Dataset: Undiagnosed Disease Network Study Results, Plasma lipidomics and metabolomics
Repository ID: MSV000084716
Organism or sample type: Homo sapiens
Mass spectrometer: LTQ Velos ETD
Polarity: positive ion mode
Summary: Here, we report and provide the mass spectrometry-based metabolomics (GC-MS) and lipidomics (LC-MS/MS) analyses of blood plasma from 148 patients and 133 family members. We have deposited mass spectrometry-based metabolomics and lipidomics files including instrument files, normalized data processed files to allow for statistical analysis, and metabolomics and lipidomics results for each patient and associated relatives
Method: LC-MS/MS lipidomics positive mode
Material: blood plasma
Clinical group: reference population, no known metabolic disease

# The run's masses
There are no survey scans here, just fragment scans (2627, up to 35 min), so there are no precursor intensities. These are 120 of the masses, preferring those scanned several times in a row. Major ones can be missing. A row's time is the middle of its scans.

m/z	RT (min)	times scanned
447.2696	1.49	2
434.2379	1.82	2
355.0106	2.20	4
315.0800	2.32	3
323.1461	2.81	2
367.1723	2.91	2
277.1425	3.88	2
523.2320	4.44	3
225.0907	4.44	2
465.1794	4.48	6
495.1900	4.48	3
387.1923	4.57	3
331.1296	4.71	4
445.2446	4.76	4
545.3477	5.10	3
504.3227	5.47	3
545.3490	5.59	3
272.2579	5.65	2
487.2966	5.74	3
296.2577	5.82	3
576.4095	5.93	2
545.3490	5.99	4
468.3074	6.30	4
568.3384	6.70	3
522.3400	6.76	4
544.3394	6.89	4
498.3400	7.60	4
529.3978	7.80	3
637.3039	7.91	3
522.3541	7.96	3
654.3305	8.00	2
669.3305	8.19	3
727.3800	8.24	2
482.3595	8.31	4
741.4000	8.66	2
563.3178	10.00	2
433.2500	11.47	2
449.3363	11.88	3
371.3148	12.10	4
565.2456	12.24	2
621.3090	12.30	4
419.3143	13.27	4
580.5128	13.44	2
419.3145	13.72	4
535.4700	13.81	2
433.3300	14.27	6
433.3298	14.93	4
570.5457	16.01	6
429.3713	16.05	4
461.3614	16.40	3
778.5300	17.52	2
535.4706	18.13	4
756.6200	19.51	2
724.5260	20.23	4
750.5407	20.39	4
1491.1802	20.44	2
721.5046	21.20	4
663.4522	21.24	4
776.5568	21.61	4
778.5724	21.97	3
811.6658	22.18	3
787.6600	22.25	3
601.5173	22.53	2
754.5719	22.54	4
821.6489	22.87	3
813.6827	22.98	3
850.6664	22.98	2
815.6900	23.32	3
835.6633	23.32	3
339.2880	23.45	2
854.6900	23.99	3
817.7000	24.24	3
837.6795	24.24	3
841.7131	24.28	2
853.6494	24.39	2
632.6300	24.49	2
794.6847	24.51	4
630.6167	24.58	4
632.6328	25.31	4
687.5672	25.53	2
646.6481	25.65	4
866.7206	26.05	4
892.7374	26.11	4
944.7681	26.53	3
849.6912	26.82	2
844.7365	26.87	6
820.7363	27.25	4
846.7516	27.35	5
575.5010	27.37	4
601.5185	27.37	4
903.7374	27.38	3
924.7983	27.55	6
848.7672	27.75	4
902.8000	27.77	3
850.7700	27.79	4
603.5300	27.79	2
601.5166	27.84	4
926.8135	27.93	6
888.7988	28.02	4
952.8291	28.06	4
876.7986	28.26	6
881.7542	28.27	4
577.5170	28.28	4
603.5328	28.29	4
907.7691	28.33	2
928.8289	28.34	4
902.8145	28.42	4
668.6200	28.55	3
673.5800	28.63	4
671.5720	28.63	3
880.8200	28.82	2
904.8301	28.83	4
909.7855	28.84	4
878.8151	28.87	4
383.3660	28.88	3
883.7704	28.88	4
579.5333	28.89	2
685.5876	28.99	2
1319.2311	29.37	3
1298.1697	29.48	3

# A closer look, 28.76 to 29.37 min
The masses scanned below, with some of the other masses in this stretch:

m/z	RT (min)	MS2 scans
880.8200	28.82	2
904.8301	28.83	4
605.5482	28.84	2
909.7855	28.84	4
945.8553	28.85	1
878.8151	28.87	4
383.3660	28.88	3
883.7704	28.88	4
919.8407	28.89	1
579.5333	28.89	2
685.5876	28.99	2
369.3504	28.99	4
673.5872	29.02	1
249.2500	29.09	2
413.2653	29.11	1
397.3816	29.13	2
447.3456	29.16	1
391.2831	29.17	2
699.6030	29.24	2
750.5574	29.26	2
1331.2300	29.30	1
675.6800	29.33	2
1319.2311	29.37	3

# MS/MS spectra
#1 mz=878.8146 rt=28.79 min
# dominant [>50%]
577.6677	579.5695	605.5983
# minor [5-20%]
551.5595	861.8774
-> Ion formula probably C55H108NO6+.

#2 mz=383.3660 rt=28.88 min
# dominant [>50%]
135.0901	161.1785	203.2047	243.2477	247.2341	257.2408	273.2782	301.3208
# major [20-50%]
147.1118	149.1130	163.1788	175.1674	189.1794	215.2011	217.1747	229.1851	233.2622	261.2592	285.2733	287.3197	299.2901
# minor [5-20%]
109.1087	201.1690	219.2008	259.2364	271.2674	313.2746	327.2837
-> The ion is C28H47+. A better scan would help confirm this. Much of the strong signal is not assigned to this ion.

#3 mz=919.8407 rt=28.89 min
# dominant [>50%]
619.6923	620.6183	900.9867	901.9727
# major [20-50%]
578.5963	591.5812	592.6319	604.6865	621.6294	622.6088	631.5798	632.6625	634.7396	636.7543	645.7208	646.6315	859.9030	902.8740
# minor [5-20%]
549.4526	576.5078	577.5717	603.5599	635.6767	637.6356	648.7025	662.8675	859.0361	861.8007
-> Ion formula probably C57H111N2O6+. This ion alone may not settle the call.

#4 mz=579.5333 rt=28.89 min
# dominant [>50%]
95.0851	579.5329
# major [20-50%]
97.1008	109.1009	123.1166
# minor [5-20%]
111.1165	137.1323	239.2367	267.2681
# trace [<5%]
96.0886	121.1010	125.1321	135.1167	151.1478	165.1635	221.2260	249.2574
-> Ion formula probably C37H71O4+.
Assigned peaks:
  95.0851 C7H11+
  97.1008 C7H13+
  109.1009 C8H13+
  111.1165 C8H15+
  121.1010 C9H13+
  123.1166 C9H15+
  125.1321 C9H17+
  135.1167 C10H15+
  137.1323 C10H17+
  151.1478 C11H19+
  165.1635 C12H21+
  221.2260 C16H29+
  239.2367 C16H31O+
  249.2574 C18H33+
  267.2681 C18H35O+
  579.5329 precursor

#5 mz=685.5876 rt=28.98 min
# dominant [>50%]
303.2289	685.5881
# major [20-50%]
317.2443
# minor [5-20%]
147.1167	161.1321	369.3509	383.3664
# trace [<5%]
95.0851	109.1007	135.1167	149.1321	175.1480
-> [M+Na]+ of C46H78O2; a weak lead is SE 28:1/18:2, CCCCCC=CCC=CCCCCCCCC(=O)OC1CCC2(C)C(=CCC3C2CCC2(C)C(C(C)CCC(C)C(C)C)CCC32)C1 or something close to it. Likely class: Steroids and steroid derivatives.
Assigned peaks:
  135.1167 C10H15+
  147.1167 C11H15+
  149.1321 C11H17+
  161.1321 C12H17+
  175.1480 C13H19+
  303.2289 C18H32NaO2+
  317.2443 C19H34NaO2+
  369.3509 C27H45+
  383.3664 C28H47+
  685.5881 precursor

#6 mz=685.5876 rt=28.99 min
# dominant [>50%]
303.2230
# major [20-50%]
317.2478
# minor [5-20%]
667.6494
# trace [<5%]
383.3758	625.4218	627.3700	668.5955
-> The ion is C46H78NaO2+. A better scan would help confirm this.

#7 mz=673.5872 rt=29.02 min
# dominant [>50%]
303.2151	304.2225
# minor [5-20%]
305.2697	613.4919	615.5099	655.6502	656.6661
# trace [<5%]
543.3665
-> The ion is C45H78NaO2+. A better scan would help confirm this.

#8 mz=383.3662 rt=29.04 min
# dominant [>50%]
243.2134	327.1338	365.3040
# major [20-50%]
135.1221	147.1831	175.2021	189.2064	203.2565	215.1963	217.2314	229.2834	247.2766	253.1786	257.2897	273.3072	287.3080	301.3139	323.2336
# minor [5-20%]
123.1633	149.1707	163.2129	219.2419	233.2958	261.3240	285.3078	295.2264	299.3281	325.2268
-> The ion is C28H47+. A better scan would help confirm this. Much of the strong signal is not assigned to this ion.

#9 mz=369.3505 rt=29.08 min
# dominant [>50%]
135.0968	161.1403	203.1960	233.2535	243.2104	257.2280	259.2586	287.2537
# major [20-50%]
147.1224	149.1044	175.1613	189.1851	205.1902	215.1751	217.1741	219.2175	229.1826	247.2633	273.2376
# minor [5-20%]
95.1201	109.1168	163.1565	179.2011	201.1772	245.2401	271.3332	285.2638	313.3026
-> Ion formula probably C27H45+. Much of the strong signal is not assigned to this ion.

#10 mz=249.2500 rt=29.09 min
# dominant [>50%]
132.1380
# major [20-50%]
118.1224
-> Unknown.

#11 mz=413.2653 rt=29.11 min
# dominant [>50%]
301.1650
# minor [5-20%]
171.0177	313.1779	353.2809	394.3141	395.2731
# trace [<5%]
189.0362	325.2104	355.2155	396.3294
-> Ion formula probably C24H38NaO4+. A better scan would help confirm this.

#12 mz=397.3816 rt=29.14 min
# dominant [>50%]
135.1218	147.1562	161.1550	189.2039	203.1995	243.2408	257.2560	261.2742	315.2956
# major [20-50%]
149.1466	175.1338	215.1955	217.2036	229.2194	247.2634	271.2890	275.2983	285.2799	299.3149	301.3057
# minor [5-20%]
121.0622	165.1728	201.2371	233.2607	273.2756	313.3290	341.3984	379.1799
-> Ion formula probably C29H49+. A better scan would help confirm this. Much of the strong signal is not assigned to this ion.

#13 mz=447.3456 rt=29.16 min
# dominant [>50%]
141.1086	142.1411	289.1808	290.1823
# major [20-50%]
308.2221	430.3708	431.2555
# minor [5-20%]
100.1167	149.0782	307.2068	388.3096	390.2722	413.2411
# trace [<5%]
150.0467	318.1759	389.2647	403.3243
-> Ion formula probably C28H47O4+. Much of the strong signal is not assigned to this ion.

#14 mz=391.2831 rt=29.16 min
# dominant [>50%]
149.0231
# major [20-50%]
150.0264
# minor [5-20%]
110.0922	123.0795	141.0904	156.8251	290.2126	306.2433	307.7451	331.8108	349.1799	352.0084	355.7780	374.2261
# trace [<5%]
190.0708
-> Likely formula C24H38O4 ([M+H]+, ion C24H39O4+). Likely class: Benzene and substituted derivatives.
Assigned peaks:
  123.0795 C8H11O+
  141.0904 C8H13O2+
  149.0231 C8H5O3+
Structure candidates for C24H38O4 [M+H]+, most likely first:
  Dioctyl Phthalate, CCCCCCCCOC(=O)c1ccccc1C(=O)OCCCCCCCC, p=0.06
  Diisooctyl phthalate, CC(C)CCCCCOC(=O)c1ccccc1C(=O)OCCCCCC(C)C, p=0.05
  Di-n-2-propylpentylphthalate, CCCC(CCC)COC(=O)c1ccccc1C(=O)OCC(CCC)CCC, p=0.05
  not listed, p=0.84

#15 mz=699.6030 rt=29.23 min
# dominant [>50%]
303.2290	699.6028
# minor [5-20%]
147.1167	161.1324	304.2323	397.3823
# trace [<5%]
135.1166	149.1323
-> [M+Na]+ of C47H80O2; probably SE 29:1/18:2, CCCCCC=CCC=CCCCCCCCC(=O)OC1CCC2(C)C(=CCC3C2CCC2(C)C(C(C)CCC(CC)C(C)C)CCC32)C1 or a near isomer. Likely class: Steroids and steroid derivatives.
Assigned peaks:
  147.1167 C11H15+
  161.1324 C12H17+
  303.2290 C18H32NaO2+
  397.3823 C29H49+
  699.6028 precursor

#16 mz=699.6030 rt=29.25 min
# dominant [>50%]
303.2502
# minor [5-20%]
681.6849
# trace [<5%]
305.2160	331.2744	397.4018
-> The ion is C47H80NaO2+. A better scan would help confirm this. Much of the strong signal is not assigned to this ion.

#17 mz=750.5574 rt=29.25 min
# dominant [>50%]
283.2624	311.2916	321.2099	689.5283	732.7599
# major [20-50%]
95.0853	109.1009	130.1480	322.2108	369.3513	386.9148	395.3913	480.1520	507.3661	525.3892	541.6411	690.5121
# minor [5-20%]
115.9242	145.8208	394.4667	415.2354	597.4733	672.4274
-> Small ions: 109.1009 C8H13+, 95.0853 C7H11+.

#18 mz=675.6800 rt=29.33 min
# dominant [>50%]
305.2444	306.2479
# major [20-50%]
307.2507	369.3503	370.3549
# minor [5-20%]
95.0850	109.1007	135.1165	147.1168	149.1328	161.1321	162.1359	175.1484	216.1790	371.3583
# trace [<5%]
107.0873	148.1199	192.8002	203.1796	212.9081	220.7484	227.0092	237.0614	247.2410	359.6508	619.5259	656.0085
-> Small ions: 161.1321 C12H17+, 149.1328 C11H17+, 147.1168 C11H15+, 135.1165 C10H15+, 109.1007 C8H13+, 95.0850 C7H11+.

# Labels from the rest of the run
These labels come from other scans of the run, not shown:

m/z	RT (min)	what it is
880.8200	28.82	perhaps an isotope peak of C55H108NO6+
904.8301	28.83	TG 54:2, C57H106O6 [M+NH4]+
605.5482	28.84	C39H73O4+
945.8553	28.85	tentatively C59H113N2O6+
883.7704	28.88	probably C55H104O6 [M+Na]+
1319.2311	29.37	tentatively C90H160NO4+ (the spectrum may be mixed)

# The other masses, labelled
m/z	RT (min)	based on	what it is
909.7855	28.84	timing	probably [M+Na]+ of the molecule that gives 904.8301 (TG 54:2)
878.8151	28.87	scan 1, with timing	probably [M+NH4]+ of the molecule that gives 883.7704 (C55H104O6)
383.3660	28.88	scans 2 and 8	probably C28H47+ (the spectrum may be mixed)
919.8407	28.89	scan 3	tentatively C57H111N2O6+
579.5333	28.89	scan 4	tentatively C37H71O4+
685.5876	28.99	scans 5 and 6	tentatively SE 28:1/18:2 or an isomer, C46H78O2 [M+Na]+
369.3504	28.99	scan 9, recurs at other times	tentatively C27H45+ (the spectrum may be mixed) (perhaps background, or a peak's tail)
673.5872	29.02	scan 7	probably C45H78NaO2+
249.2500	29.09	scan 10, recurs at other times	unlabelled (perhaps background, or a peak's tail)
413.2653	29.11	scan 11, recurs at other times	tentatively C24H38NaO4+ (perhaps background, or a peak's tail)
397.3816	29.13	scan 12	tentatively C29H49+ (the spectrum may be mixed)
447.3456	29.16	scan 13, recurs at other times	tentatively C28H47O4+ (the spectrum may be mixed) (perhaps background, or a peak's tail)
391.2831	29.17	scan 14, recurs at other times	probably C24H38O4 [M+H]+ (perhaps background, or a peak's tail)
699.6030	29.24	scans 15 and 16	likely SE 29:1/18:2 or an isomer, C47H80O2 [M+Na]+
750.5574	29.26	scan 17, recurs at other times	unlabelled (perhaps background, or a peak's tail)
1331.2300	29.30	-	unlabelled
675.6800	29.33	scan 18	unlabelled

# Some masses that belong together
- At 28.83 min, 2 masses probably come from one molecule, TG 54:2 (C57H106O6): 904.8301 [M+NH4]+ and 909.7855 [M+Na]+.
- At 28.88 min, 2 masses probably come from one molecule, C55H104O6: 883.7704 [M+Na]+ and 878.8151 [M+NH4]+.